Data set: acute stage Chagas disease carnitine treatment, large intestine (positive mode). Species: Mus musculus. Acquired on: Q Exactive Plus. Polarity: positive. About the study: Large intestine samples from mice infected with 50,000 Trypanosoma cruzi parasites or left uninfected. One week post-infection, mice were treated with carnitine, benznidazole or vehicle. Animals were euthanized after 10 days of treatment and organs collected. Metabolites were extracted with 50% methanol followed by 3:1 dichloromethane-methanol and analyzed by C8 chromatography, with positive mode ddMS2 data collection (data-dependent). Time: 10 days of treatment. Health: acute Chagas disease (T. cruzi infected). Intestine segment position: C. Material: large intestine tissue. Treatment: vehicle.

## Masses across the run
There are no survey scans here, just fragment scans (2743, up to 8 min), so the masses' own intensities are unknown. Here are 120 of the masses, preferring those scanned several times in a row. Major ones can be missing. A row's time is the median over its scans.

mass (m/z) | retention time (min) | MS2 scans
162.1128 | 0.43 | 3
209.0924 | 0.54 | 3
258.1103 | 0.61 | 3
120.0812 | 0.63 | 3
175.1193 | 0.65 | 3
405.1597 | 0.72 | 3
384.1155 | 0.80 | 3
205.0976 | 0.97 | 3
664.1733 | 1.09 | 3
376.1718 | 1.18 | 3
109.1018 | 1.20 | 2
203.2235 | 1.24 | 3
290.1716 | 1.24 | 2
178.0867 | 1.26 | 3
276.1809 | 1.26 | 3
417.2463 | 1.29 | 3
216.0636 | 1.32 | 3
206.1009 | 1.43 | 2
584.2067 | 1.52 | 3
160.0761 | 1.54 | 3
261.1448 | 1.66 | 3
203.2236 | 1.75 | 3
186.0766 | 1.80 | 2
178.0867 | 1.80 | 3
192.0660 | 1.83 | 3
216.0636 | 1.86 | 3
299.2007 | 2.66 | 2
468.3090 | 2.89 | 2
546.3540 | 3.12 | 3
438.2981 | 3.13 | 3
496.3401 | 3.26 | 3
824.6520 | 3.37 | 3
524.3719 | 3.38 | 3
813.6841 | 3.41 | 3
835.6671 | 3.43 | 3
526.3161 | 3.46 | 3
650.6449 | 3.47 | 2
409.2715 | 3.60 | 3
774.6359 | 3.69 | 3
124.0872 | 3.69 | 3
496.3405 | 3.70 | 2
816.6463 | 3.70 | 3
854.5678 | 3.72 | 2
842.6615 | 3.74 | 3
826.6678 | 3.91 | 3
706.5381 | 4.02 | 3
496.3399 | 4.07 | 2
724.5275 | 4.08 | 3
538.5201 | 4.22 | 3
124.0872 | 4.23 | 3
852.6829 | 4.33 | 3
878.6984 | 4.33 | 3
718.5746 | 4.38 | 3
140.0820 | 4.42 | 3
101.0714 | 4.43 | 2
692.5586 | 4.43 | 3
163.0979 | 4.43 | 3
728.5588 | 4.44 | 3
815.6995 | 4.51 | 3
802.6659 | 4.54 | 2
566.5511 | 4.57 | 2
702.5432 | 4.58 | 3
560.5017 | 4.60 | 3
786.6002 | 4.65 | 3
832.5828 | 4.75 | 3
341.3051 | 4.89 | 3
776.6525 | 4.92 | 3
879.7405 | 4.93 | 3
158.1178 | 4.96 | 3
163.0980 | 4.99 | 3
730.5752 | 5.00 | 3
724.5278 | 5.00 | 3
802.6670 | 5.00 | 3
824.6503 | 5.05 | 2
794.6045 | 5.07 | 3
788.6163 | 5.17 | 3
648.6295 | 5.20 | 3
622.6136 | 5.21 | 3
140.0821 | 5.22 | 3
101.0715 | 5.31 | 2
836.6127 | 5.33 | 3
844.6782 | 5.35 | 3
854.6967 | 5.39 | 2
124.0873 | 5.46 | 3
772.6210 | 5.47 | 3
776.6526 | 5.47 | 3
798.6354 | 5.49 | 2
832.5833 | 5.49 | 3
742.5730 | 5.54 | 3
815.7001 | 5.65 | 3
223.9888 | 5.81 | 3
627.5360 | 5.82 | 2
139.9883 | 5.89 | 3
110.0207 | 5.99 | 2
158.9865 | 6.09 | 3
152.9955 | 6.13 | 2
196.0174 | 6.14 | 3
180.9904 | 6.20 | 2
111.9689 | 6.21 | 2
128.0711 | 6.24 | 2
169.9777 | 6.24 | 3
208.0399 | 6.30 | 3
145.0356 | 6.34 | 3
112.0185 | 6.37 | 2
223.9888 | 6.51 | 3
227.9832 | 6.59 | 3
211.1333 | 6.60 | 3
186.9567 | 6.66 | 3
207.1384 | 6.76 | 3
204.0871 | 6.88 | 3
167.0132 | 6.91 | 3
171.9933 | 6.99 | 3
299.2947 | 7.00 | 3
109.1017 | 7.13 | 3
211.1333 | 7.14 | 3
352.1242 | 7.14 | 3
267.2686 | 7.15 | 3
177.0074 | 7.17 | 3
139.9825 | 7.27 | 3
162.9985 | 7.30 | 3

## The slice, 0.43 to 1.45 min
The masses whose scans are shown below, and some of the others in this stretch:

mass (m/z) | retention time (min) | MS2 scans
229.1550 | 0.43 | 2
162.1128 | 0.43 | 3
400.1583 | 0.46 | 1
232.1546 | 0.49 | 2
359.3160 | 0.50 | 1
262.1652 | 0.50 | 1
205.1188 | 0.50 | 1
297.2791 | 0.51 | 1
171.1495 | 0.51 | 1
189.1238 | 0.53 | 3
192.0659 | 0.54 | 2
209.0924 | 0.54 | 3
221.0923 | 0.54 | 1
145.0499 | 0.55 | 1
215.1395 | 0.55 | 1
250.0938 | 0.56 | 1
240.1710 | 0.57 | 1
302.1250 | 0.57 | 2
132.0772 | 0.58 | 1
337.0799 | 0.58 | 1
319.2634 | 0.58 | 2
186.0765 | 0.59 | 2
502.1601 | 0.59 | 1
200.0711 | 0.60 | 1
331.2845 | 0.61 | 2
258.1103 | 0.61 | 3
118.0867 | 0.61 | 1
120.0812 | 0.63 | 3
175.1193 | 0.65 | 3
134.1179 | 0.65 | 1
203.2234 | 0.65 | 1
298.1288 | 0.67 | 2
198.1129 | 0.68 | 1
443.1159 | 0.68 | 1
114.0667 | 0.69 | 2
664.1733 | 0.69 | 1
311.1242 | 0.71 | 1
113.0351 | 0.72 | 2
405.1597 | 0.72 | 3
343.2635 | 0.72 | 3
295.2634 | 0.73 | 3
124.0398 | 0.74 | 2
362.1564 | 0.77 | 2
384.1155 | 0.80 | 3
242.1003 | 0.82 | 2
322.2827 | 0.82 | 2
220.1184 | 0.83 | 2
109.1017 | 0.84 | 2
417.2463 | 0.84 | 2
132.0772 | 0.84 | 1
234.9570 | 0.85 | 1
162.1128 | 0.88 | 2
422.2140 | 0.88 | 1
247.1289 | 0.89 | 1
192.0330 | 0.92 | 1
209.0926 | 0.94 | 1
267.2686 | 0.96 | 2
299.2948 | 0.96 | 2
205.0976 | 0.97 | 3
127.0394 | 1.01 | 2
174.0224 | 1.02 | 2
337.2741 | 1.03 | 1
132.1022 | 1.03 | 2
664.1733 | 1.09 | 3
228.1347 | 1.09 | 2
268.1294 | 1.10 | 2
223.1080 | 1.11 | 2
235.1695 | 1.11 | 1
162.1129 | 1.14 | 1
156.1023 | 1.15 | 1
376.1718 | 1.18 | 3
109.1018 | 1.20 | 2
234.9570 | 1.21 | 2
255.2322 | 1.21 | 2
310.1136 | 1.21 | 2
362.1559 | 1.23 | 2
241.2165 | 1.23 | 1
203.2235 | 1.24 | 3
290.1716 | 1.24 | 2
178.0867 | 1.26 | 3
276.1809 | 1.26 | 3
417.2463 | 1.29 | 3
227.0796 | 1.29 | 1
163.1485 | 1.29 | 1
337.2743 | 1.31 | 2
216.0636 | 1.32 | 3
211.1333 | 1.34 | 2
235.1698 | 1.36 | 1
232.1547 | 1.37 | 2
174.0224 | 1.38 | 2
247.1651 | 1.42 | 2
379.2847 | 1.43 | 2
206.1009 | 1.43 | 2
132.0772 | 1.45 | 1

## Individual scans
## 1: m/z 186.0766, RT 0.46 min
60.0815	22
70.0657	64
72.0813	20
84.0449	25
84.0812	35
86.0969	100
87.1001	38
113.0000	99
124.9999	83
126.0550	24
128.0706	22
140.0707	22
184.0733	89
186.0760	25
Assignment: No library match. No confident formula. Mass differences fit CH2O2 to 140.0707, C2H4O2 to 126.0550. Small ions: 84.0812 C5H10N+, 84.0449 C4H6NO+, 72.0813 C4H10N+, 70.0657 C4H8N+, 60.0815 C3H10N+.

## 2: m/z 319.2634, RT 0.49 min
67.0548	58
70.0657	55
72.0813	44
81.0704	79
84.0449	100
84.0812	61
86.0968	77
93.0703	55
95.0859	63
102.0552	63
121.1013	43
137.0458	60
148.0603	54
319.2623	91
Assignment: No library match. No confident formula. Small ions: 121.1013 C9H13+, 102.0552 C4H8NO2+, 95.0859 C7H11+, 93.0703 C7H9+, 86.0968 C5H12N+, 84.0812 C5H10N+, 84.0449 C4H6NO+, 81.0704 C6H9+, 72.0813 C4H10N+, 70.0657 C4H8N+, 67.0548 C5H7+.

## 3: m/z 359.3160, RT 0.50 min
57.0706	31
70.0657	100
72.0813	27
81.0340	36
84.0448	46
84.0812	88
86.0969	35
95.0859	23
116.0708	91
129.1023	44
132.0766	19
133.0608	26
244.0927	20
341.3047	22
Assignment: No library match. No confident formula. Small ions: 116.0708 C5H10NO2+, 95.0859 C7H11+, 86.0969 C5H12N+, 84.0812 C5H10N+, 84.0448 C4H6NO+, 81.0340 C5H5O+, 72.0813 C4H10N+, 70.0657 C4H8N+, 57.0706 C4H9+.

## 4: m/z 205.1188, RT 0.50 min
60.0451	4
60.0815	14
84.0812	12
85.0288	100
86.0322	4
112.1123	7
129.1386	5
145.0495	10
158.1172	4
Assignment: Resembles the [M]+ spectrum of Acetylcarnitine (CC(=O)OC(CC(=O)O)C[N+](C)(C)C, m/z 204.1230); the precursor differs by +N -CH. That gives C8H17N2O4+. The scaffold is a hypothesis.
Peak formulas, by exact mass:
- 145.0495 = C6H9O4+
- 85.0288 = C4H5O2+
- 84.0812 = C5H10N+
- 60.0815 = C3H10N+

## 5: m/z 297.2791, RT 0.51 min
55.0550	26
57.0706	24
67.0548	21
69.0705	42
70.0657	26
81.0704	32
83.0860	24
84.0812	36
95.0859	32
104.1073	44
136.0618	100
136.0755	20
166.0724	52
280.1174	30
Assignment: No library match. No confident formula. Small ions: 95.0859 C7H11+, 84.0812 C5H10N+, 83.0860 C6H11+, 81.0704 C6H9+, 70.0657 C4H8N+, 69.0705 C5H9+, 67.0548 C5H7+, 57.0706 C4H9+, 55.0550 C4H7+.

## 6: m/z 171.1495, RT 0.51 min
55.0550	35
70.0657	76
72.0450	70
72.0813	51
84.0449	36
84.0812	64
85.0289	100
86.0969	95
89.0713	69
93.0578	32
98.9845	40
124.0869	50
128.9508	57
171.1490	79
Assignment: Likely formula C9H18N2O ([M+H]+, ion C9H19N2O+). This scan alone may not settle the call. Estimated probability 0.75.
Peak formulas, by exact mass:
- 171.1490 = C9H19N2O+ (precursor)
- 93.0578 = C6H7N+•
- 89.0713 = C3H9N2O+
- 86.0969 = C5H12N+
- 84.0812 = C5H10N+
- 84.0449 = C4H6NO+
- 72.0813 = C4H10N+
- 72.0450 = C3H6NO+
- 70.0657 = C4H8N+
- 55.0550 = C4H7+
Ranked candidates for C9H18N2O [M+H]+:
- 3-Cyclohexyl-1,1-dimethylurea, CN(C)C(=O)NC1CCCCC1: 9%
- 6-ethyl-1,2,6-trimethyldiazinan-4-one, CCC1(C)CC(=O)CN(C)N1C: 4%
- something else: 87%

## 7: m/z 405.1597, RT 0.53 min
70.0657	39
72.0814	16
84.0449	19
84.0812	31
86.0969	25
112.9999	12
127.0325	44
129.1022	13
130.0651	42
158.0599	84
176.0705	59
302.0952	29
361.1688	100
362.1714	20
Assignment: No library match. Ranked ion formulas (unconfirmed): C19H25N4O4S+ 0.52. Top candidate: [M+H]+ of C19H24N4O4S. If C19H25N4O4S+: peaks explained: 361.1688 C18H25N4O2S+, 302.0952 C15H16N3O2S+, 176.0705 C10H10NO2+, 158.0599 C10H8NO+, 130.0651 C9H8N+, 129.1022 C6H13N2O+, 127.0325 C5H7N2S+, 86.0969 C5H12N+, 84.0812 C5H10N+, 84.0449 C4H6NO+, 72.0814 C4H10N+, 70.0657 C4H8N+.

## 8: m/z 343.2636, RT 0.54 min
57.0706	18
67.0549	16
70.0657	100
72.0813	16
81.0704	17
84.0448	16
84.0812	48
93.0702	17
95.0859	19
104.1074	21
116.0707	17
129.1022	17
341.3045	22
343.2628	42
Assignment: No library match. No confident formula. Small ions: 116.0707 C5H10NO2+, 104.1074 C5H14NO+, 95.0859 C7H11+, 93.0702 C7H9+, 84.0812 C5H10N+, 84.0448 C4H6NO+, 81.0704 C6H9+, 72.0813 C4H10N+, 70.0657 C4H8N+, 67.0549 C5H7+, 57.0706 C4H9+.

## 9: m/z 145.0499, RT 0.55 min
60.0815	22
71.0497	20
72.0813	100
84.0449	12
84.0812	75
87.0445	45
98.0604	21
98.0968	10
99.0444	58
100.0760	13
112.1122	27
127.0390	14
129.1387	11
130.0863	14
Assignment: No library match. No confident formula. Mass differences fit H2O to 127.0390, CH2O2 to 99.0444, C2H2O3 to 71.0497. Small ions: 99.0444 C5H7O2+, 87.0445 C4H7O2+, 84.0449 C4H6NO+, 71.0497 C4H7O+.

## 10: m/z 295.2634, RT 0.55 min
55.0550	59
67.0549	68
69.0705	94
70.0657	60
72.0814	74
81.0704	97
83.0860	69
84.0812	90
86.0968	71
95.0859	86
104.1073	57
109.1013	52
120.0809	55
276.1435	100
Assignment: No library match. No confident formula. Small ions: 109.1013 C8H13+, 95.0859 C7H11+, 86.0968 C5H12N+, 84.0812 C5H10N+, 83.0860 C6H11+, 81.0704 C6H9+, 72.0814 C4H10N+, 70.0657 C4H8N+, 69.0705 C5H9+, 67.0549 C5H7+, 55.0550 C4H7+.

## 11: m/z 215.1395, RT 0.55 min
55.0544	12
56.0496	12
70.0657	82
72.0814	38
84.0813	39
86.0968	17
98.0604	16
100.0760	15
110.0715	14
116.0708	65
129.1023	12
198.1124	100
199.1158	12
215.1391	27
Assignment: Likely formula C10H18N2O3 ([M+H]+, ion C10H19N2O3+). Estimated probability 0.94. Class: Carboxylic acids and derivatives.
Peak formulas, by exact mass:
- 215.1391 = C10H19N2O3+ (precursor)
- 198.1124 = C10H16NO3+
- 129.1023 = C6H13N2O+
- 116.0708 = C5H10NO2+
- 100.0760 = C5H10NO+
- 98.0604 = C5H8NO+
- 86.0968 = C5H12N+
- 84.0813 = C5H10N+
- 72.0814 = C4H10N+
- 70.0657 = C4H8N+
- 56.0496 = C3H6N+
- 55.0544 = C4H7+
Ranked candidates for C10H18N2O3 [M+H]+:
- 1-(5-aminopentanoyl)pyrrolidine-2-carboxylic acid, NCCCCC(=O)N1CCCC1C(=O)O (in silico): 19%
- something else: 81%

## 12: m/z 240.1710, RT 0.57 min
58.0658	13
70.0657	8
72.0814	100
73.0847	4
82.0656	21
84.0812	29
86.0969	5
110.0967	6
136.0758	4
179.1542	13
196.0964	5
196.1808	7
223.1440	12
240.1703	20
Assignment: Ion formula C12H22N3O2+; adduct and structure open. Estimated probability 0.96.
Peak formulas, by exact mass:
- 240.1703 = C12H22N3O2+ (precursor)
- 223.1440 = C12H19N2O2+
- 196.1808 = C11H22N3+
- 179.1542 = C11H19N2+
- 136.0758 = C8H10NO+
- 110.0967 = C7H12N+
- 86.0969 = C5H12N+
- 84.0812 = C5H10N+
- 82.0656 = C5H8N+
- 72.0814 = C4H10N+
- 70.0657 = C4H8N+
- 58.0658 = C3H8N+

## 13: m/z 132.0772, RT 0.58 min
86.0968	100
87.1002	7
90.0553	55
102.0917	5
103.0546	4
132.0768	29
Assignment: Ion formula C4H10N3O2+; adduct and structure open. Much of the strong signal is not assigned to this ion.

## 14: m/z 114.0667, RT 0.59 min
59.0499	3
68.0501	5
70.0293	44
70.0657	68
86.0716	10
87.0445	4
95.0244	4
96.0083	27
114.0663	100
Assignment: Likely formula C4H7N3O ([M+H]+, ion C4H8N3O+).

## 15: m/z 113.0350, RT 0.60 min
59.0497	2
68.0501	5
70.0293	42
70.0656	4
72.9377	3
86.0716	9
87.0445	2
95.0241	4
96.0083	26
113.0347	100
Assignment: [M+H]+ of C4H4N2O2; best candidate, uncertain: Uracil, O=c1cc[nH]c(=O)[nH]1. Estimated probability 0.64.
Peak formulas, by exact mass:
- 113.0347 = C4H5N2O2+ (precursor)
- 96.0083 = C4H2NO2+
- 95.0241 = C4H3N2O+
- 70.0293 = C3H4NO+
Ranked candidates for C4H4N2O2 [M+H]+:
- Uracil, O=c1cc[nH]c(=O)[nH]1: 64%
- something else: 36%

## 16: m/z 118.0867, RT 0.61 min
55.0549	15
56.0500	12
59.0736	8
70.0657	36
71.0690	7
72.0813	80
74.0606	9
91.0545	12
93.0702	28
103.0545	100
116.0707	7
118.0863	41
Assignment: Ion formula C5H12NO2+; adduct and structure open. Estimated probability 1.00.
Peak formulas, by exact mass:
- 118.0863 = C5H12NO2+ (precursor)
- 74.0606 = C3H8NO+
- 72.0813 = C4H10N+
- 70.0657 = C4H8N+
- 56.0500 = C3H6N+
- 55.0549 = C4H7+

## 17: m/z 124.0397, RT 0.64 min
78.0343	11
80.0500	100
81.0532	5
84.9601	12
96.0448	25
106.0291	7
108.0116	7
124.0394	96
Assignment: Tentatively nicotinic acid, O=C(O)c1cccnc1 or a related isomer (C6H5NO2, [M+H]+). Estimated probability 0.69.
Peak formulas, by exact mass:
- 124.0394 = C6H6NO2+ (precursor)
- 106.0291 = C6H4NO+
- 96.0448 = C5H6NO+
- 80.0500 = C5H6N+
- 78.0343 = C5H4N+
Ranked candidates for C6H5NO2 [M+H]+:
- nicotinic acid, O=C(O)c1cccnc1: 44%
- something else: 56%

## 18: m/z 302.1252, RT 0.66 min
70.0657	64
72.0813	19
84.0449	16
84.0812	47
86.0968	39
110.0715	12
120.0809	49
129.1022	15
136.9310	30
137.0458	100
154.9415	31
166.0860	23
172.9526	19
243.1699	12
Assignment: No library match. Ranked ion formulas (unconfirmed): C14H16N5O3+ 0.28; C14H24NO2S2+ 0.08. Small ions: 120.0809 C8H10N+, 110.0715 C5H8N3+, 86.0968 C5H12N+, 84.0812 C5H10N+, 84.0449 C4H6NO+, 72.0813 C4H10N+, 70.0657 C4H8N+.

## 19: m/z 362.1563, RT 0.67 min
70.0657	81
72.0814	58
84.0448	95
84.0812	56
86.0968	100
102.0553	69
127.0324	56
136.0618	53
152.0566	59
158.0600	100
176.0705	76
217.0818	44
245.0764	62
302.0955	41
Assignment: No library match. No confident formula. Small ions: 102.0553 C4H8NO2+, 86.0968 C5H12N+, 84.0812 C5H10N+, 84.0448 C4H6NO+, 72.0814 C4H10N+, 70.0657 C4H8N+.

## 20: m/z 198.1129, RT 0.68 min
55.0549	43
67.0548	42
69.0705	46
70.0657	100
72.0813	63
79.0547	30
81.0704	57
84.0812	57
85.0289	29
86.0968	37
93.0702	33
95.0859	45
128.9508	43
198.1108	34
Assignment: Best ion formula, uncertain: C10H16NO3+. Estimated probability 0.71.
Peak formulas, by exact mass:
- 198.1108 = C10H16NO3+ (precursor)
- 95.0859 = C7H11+
- 93.0702 = C7H9+
- 86.0968 = C5H12N+
- 85.0289 = C4H5O2+
- 84.0812 = C5H10N+
- 81.0704 = C6H9+
- 79.0547 = C6H7+
- 72.0813 = C4H10N+
- 70.0657 = C4H8N+
- 69.0705 = C5H9+
- 67.0548 = C5H7+
- 55.0549 = C4H7+

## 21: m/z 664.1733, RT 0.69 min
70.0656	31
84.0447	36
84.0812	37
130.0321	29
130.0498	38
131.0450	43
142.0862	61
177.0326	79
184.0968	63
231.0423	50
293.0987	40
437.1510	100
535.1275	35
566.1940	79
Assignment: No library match. No confident formula. Small ions: 130.0498 C5H8NO3+, 84.0812 C5H10N+, 84.0447 C4H6NO+, 70.0656 C4H8N+.

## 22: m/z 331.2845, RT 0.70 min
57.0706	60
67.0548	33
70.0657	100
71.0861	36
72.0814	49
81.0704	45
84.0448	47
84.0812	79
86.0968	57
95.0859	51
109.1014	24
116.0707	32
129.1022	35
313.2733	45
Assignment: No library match. No confident formula. Mass differences fit H2O to 313.2733. Small ions: 116.0707 C5H10NO2+, 109.1014 C8H13+, 95.0859 C7H11+, 86.0968 C5H12N+, 84.0812 C5H10N+, 84.0448 C4H6NO+, 81.0704 C6H9+, 72.0814 C4H10N+, 71.0861 C5H11+, 70.0657 C4H8N+, 67.0548 C5H7+, 57.0706 C4H9+.

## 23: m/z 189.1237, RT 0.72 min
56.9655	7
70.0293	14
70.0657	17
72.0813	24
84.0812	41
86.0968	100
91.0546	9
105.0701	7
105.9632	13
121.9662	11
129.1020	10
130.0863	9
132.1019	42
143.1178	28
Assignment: Tentative: Gly-Ile (C8H16N2O3, [M+H]+), CCC(C)C(NC(=O)CN)C(=O)O, or a close isomer.
Peak formulas, by exact mass:
- 143.1178 = C7H15N2O+
- 132.1019 = C6H14NO2+
- 130.0863 = C6H12NO2+
- 129.1020 = C6H13N2O+
- 86.0968 = C5H12N+
- 84.0812 = C5H10N+
- 72.0813 = C4H10N+
- 70.0657 = C4H8N+

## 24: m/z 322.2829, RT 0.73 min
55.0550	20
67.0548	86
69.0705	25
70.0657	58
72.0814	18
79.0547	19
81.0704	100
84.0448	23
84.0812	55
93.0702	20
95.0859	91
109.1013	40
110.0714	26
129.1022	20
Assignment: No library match. No confident formula. Small ions: 110.0714 C5H8N3+, 109.1013 C8H13+, 95.0859 C7H11+, 93.0702 C7H9+, 84.0812 C5H10N+, 84.0448 C4H6NO+, 81.0704 C6H9+, 79.0547 C6H7+, 72.0814 C4H10N+, 70.0657 C4H8N+, 69.0705 C5H9+, 67.0548 C5H7+, 55.0550 C4H7+.

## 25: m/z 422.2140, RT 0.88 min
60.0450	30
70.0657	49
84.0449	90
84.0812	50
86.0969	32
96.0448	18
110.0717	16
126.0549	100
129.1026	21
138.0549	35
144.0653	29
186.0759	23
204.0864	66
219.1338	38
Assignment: Likely formula C17H31N3O9 ([M+H]+, ion C17H32N3O9+). Estimated probability 0.99.
Peak formulas, by exact mass:
- 219.1338 = C9H19N2O4+
- 204.0864 = C8H14NO5+
- 186.0759 = C8H12NO4+
- 144.0653 = C6H10NO3+
- 138.0549 = C7H8NO2+
- 129.1026 = C6H13N2O+
- 126.0549 = C6H8NO2+
- 110.0717 = C5H8N3+
- 96.0448 = C5H6NO+
- 86.0969 = C5H12N+
- 84.0812 = C5H10N+
- 84.0449 = C4H6NO+
- 70.0657 = C4H8N+
- 60.0450 = C2H6NO+
Ranked candidates for C17H31N3O9 [M+H]+:
- CC(=O)NC1C(OCC(N)C(=O)NC(CC(C)C)C(=O)O)OC(CO)C(O)C1O (in silico): 7%
- CCC(C)C(NC(=O)C(N)COC1OC(CO)C(O)C(O)C1NC(C)=O)C(=O)O (in silico): 7%
- something else: 86%

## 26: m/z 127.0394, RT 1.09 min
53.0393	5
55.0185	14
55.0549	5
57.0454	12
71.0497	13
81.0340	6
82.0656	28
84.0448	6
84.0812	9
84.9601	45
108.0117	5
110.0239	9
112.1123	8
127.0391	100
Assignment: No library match. No confident formula. Mass differences fit CH2O2 to 81.0340, C2H2O3 to 53.0393. Small ions: 81.0340 C5H5O+, 71.0497 C4H7O+, 57.0454 C2H5N2+, 55.0549 C4H7+, 55.0185 C3H3O+, 53.0393 C4H5+.

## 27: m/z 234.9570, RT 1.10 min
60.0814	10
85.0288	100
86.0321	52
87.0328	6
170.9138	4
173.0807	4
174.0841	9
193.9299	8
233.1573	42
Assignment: Reads as inorganic or metal-containing ion. This scan alone may not settle the call. Estimated probability 0.78.

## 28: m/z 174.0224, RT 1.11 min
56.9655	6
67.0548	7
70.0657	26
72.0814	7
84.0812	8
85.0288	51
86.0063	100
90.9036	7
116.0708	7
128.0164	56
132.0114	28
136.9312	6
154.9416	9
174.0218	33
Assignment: Best ion formula, uncertain: C6H8NO3S+. Another ion of the same compound would help confirm this. Estimated probability 0.75.
Peak formulas, by exact mass:
- 174.0218 = C6H8NO3S+ (precursor)
- 132.0114 = C4H6NO2S+
- 128.0164 = C5H6NOS+
- 86.0063 = C3H4NS+
- 85.0288 = C4H5O2+
- 70.0657 = C4H8N+
- 67.0548 = C5H7+

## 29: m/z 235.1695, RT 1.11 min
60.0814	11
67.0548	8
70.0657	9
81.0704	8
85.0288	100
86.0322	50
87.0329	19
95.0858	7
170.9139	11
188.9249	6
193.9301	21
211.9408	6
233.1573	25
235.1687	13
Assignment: Best ion formula, uncertain: C15H23O2+. Much of the strong signal is not assigned to this ion.

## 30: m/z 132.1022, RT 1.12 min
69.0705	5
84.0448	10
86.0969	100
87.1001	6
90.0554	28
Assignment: Tentatively Leucine, CC(C)CC(N)C(=O)O or a related isomer (C6H13NO2, [M+H]+). Estimated probability 0.65. Class: Carboxylic acids and derivatives.
Peak formulas, by exact mass:
- 90.0554 = C3H8NO2+
- 86.0969 = C5H12N+
- 84.0448 = C4H6NO+
- 69.0705 = C5H9+

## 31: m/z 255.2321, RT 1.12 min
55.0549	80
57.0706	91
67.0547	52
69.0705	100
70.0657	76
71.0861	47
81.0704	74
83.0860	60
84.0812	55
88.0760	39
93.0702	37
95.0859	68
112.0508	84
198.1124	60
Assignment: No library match. No confident formula. Small ions: 95.0859 C7H11+, 83.0860 C6H11+, 81.0704 C6H9+, 71.0861 C5H11+, 69.0705 C5H9+, 67.0547 C5H7+, 57.0706 C4H9+, 55.0549 C4H7+.

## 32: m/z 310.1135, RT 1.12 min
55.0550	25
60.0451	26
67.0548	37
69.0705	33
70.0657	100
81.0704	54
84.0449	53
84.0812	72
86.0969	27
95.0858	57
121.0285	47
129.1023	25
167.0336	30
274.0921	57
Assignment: [M+H]+ of C11H19NO9; best candidate, uncertain: N-acetylneuraminate, CC(=O)NC1C(O)CC(O)(C(=O)O)OC1C(O)C(O)CO. Estimated probability 0.66.
Peak formulas, by exact mass:
- 274.0921 = C11H16NO7+
- 167.0336 = C8H7O4+
- 121.0285 = C7H5O2+
- 95.0858 = C7H11+
- 86.0969 = C5H12N+
- 84.0812 = C5H10N+
- 84.0449 = C4H6NO+
- 81.0704 = C6H9+
- 70.0657 = C4H8N+
- 69.0705 = C5H9+
- 67.0548 = C5H7+
- 60.0451 = C2H6NO+
- 55.0550 = C4H7+
Ranked candidates for C11H19NO9 [M+H]+:
- N-acetylneuraminate, CC(=O)NC1C(O)CC(O)(C(=O)O)OC1C(O)C(O)CO: 66%
- Aceneuramic acid, CC(=O)NC(C(O)CC(=O)C(=O)O)C(O)C(O)C(O)CO: 9%
- something else: 25%

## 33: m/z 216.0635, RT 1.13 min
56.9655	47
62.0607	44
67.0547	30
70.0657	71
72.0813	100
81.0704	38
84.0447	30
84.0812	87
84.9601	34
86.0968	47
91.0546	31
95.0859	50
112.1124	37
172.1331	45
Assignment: [M+H]+ of C5H14NO6P; best candidate, uncertain: glycerol-3-phosphoethanolamine, NCCOP(=O)(O)OCC(O)CO. The call may need more than this one scan. Estimated probability 0.60.
Peak formulas, by exact mass:
- 86.0968 = C5H12N+
- 84.0812 = C5H10N+
- 84.0447 = C4H6NO+
- 72.0813 = C4H10N+
- 70.0657 = C4H8N+
- 67.0547 = C5H7+
- 62.0607 = C2H8NO+
Ranked candidates for C5H14NO6P [M+H]+:
- glycerol-3-phosphoethanolamine, NCCOP(=O)(O)OCC(O)CO: 60%
- something else: 40%

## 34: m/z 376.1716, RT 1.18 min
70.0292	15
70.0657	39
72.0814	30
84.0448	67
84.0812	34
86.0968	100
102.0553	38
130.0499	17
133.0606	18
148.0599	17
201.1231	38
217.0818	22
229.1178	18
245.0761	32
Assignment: Likely formula C15H25N3O8 ([M+H]+, ion C15H26N3O8+). Estimated probability 0.92.
Peak formulas, by exact mass:
- 229.1178 = C10H17N2O4+
- 217.0818 = C8H13N2O5+
- 201.1231 = C9H17N2O3+
- 148.0599 = C5H10NO4+
- 133.0606 = C4H9N2O3+
- 130.0499 = C5H8NO3+
- 102.0553 = C4H8NO2+
- 86.0968 = C5H12N+
- 84.0812 = C5H10N+
- 84.0448 = C4H6NO+
- 72.0814 = C4H10N+
- 70.0657 = C4H8N+
- 70.0292 = C3H4NO+
Ranked candidates for C15H25N3O8 [M+H]+:
- Asp-Glu-Ile, CCC(C)C(NC(=O)C(CCC(=O)O)NC(=O)C(N)CC(=O)O)C(=O)O: 12%
- Asp-Glu-Leu, CC(C)CC(NC(=O)C(CCC(=O)O)NC(=O)C(N)CC(=O)O)C(=O)O: 10%
- Glu-Asp-Leu, CC(C)CC(NC(=O)C(CC(=O)O)NC(=O)C(N)CCC(=O)O)C(=O)O: 3%
- something else: 75%

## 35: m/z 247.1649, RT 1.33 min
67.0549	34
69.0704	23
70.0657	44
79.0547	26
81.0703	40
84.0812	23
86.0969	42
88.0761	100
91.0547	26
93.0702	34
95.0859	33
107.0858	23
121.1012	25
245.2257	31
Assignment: Ion formula C11H23N2O4+; adduct and structure open. Another ion of the same compound would help confirm this. Estimated probability 0.97.
Peak formulas, by exact mass:
- 121.1012 = C9H13+
- 107.0858 = C8H11+
- 95.0859 = C7H11+
- 93.0702 = C7H9+
- 91.0547 = C7H7+
- 88.0761 = C4H10NO+
- 86.0969 = C5H12N+
- 84.0812 = C5H10N+
- 81.0703 = C6H9+
- 79.0547 = C6H7+
- 70.0657 = C4H8N+
- 69.0704 = C5H9+
- 67.0549 = C5H7+

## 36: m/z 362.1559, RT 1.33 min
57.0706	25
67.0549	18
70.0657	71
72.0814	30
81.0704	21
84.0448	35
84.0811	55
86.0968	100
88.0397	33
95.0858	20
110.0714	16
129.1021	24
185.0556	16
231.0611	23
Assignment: Likely formula C14H23N3O8 ([M+H]+, ion C14H24N3O8+). Estimated probability 0.91.
Peak formulas, by exact mass:
- 231.0611 = C8H11N2O6+
- 185.0556 = C7H9N2O4+
- 129.1021 = C6H13N2O+
- 110.0714 = C5H8N3+
- 95.0858 = C7H11+
- 88.0397 = C3H6NO2+
- 86.0968 = C5H12N+
- 84.0811 = C5H10N+
- 84.0448 = C4H6NO+
- 81.0704 = C6H9+
- 72.0814 = C4H10N+
- 70.0657 = C4H8N+
- 67.0549 = C5H7+
- 57.0706 = C4H9+
Ranked candidates for C14H23N3O8 [M+H]+:
- Asp-Asp-Ile, CCC(C)C(NC(=O)C(CC(=O)O)NC(=O)C(N)CC(=O)O)C(=O)O: 8%
- Asp-Asp-Leu, CC(C)CC(NC(=O)C(CC(=O)O)NC(=O)C(N)CC(=O)O)C(=O)O: 6%
- something else: 86%

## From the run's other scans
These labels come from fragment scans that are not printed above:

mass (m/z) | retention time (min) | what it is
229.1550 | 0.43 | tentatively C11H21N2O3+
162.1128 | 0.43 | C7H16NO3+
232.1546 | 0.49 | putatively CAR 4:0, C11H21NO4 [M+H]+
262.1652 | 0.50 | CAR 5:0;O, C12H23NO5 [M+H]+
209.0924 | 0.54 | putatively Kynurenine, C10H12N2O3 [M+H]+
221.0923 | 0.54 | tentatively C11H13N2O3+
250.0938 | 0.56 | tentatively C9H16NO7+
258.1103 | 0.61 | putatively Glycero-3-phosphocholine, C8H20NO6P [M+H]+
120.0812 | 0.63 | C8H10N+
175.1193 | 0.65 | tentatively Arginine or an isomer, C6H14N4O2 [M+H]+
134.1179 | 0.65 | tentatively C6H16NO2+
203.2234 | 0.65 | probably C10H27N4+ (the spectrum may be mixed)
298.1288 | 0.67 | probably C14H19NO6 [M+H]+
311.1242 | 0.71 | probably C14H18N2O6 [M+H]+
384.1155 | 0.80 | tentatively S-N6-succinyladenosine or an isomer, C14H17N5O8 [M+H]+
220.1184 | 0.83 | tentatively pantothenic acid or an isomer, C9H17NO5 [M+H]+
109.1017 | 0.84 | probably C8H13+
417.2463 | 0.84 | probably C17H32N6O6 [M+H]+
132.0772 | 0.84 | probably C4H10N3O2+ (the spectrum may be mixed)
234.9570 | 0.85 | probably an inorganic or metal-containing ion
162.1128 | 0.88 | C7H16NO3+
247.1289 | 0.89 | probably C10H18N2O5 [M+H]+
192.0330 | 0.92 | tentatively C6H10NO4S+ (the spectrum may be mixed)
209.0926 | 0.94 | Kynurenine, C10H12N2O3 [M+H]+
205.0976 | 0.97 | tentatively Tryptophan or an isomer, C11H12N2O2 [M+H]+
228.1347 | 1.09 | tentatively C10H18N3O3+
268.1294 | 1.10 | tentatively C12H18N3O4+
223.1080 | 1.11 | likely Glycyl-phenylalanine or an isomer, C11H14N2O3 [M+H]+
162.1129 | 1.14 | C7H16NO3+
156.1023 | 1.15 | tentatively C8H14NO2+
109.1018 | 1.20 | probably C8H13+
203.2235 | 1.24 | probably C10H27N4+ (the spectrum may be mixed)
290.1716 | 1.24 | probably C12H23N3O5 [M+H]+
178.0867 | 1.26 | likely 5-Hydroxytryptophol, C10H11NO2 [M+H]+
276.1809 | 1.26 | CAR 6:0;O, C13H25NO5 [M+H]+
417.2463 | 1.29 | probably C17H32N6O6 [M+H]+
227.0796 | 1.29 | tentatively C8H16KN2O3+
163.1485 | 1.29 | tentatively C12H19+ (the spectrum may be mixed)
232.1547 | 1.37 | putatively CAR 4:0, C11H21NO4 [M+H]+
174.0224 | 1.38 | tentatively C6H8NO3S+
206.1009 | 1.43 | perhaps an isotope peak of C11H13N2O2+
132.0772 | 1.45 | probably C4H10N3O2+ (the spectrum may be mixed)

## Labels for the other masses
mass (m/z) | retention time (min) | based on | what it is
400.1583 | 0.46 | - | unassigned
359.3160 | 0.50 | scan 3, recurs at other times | unassigned (perhaps background, or a peak's tail)
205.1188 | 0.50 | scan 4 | C8H17N2O4+
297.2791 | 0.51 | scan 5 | unassigned
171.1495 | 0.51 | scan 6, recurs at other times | probably C9H18N2O [M+H]+ (perhaps background, or a peak's tail)
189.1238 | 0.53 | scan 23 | tentatively Gly-Ile or an isomer, C8H16N2O3 [M+H]+
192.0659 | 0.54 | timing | probably [M+H-NH3]+ of the molecule that gives 209.0924 (putatively Kynurenine)
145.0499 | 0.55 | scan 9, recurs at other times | unassigned (perhaps background, or a peak's tail)
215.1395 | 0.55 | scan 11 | probably C10H18N2O3 [M+H]+
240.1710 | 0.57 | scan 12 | C12H22N3O2+
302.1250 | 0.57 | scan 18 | unassigned
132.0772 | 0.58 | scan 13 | probably C4H10N3O2+ (the spectrum may be mixed)
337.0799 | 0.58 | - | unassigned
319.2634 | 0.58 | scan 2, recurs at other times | unassigned (perhaps background, or a peak's tail)
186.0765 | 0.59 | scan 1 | unassigned
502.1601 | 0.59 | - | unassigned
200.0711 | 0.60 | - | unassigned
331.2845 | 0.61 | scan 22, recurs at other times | unassigned (perhaps background, or a peak's tail)
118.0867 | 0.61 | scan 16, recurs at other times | C5H12NO2+ (perhaps background, or a peak's tail)
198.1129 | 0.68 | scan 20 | tentatively C10H16NO3+
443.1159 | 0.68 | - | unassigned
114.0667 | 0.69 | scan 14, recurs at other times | probably C4H7N3O [M+H]+ (perhaps background, or a peak's tail)
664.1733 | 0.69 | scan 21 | unassigned
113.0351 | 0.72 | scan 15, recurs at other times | tentatively Uracil, C4H4N2O2 [M+H]+ (perhaps background, or a peak's tail)
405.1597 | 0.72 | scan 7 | unassigned
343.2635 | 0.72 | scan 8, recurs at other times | unassigned (perhaps background, or a peak's tail)
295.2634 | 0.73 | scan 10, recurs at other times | unassigned (perhaps background, or a peak's tail)
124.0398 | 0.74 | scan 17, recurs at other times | tentatively nicotinic acid or an isomer, C6H5NO2 [M+H]+ (perhaps background, or a peak's tail)
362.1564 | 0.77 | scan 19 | unassigned
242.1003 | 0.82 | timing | probably [M+Na]+ of the molecule that gives 220.1184 (tentatively pantothenic acid or an isomer)
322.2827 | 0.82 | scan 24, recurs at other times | unassigned (perhaps background, or a peak's tail)
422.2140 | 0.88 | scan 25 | probably C17H31N3O9 [M+H]+
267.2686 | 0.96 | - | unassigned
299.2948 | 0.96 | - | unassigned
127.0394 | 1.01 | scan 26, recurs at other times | unassigned (perhaps background, or a peak's tail)
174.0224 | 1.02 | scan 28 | tentatively C6H8NO3S+
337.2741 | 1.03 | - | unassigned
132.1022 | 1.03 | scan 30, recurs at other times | tentatively Leucine or an isomer, C6H13NO2 [M+H]+ (perhaps background, or a peak's tail)
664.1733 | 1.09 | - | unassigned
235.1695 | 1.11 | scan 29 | tentatively C15H23O2+ (the spectrum may be mixed)
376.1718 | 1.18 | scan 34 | probably C15H25N3O8 [M+H]+
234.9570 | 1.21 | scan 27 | probably an inorganic or metal-containing ion
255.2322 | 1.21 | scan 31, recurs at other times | unassigned (perhaps background, or a peak's tail)
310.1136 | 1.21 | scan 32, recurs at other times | tentatively N-acetylneuraminate, C11H19NO9 [M+H]+ (perhaps background, or a peak's tail)
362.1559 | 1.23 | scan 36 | probably C14H23N3O8 [M+H]+
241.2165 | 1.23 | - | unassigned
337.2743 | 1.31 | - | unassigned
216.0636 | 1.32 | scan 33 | tentatively glycerol-3-phosphoethanolamine, C5H14NO6P [M+H]+
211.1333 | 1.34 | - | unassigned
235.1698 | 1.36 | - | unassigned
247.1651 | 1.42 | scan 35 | probably C11H23N2O4+
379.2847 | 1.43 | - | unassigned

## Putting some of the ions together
- At 0.54 min, 2 masses probably come from one molecule, putatively Kynurenine (C10H12N2O3): 209.0924 [M+H]+ and 192.0659 [M+H-NH3]+.
- At 0.83 min, 2 masses probably come from one molecule, tentatively pantothenic acid or an isomer (C9H17NO5): 220.1184 [M+H]+ and 242.1003 [M+Na]+.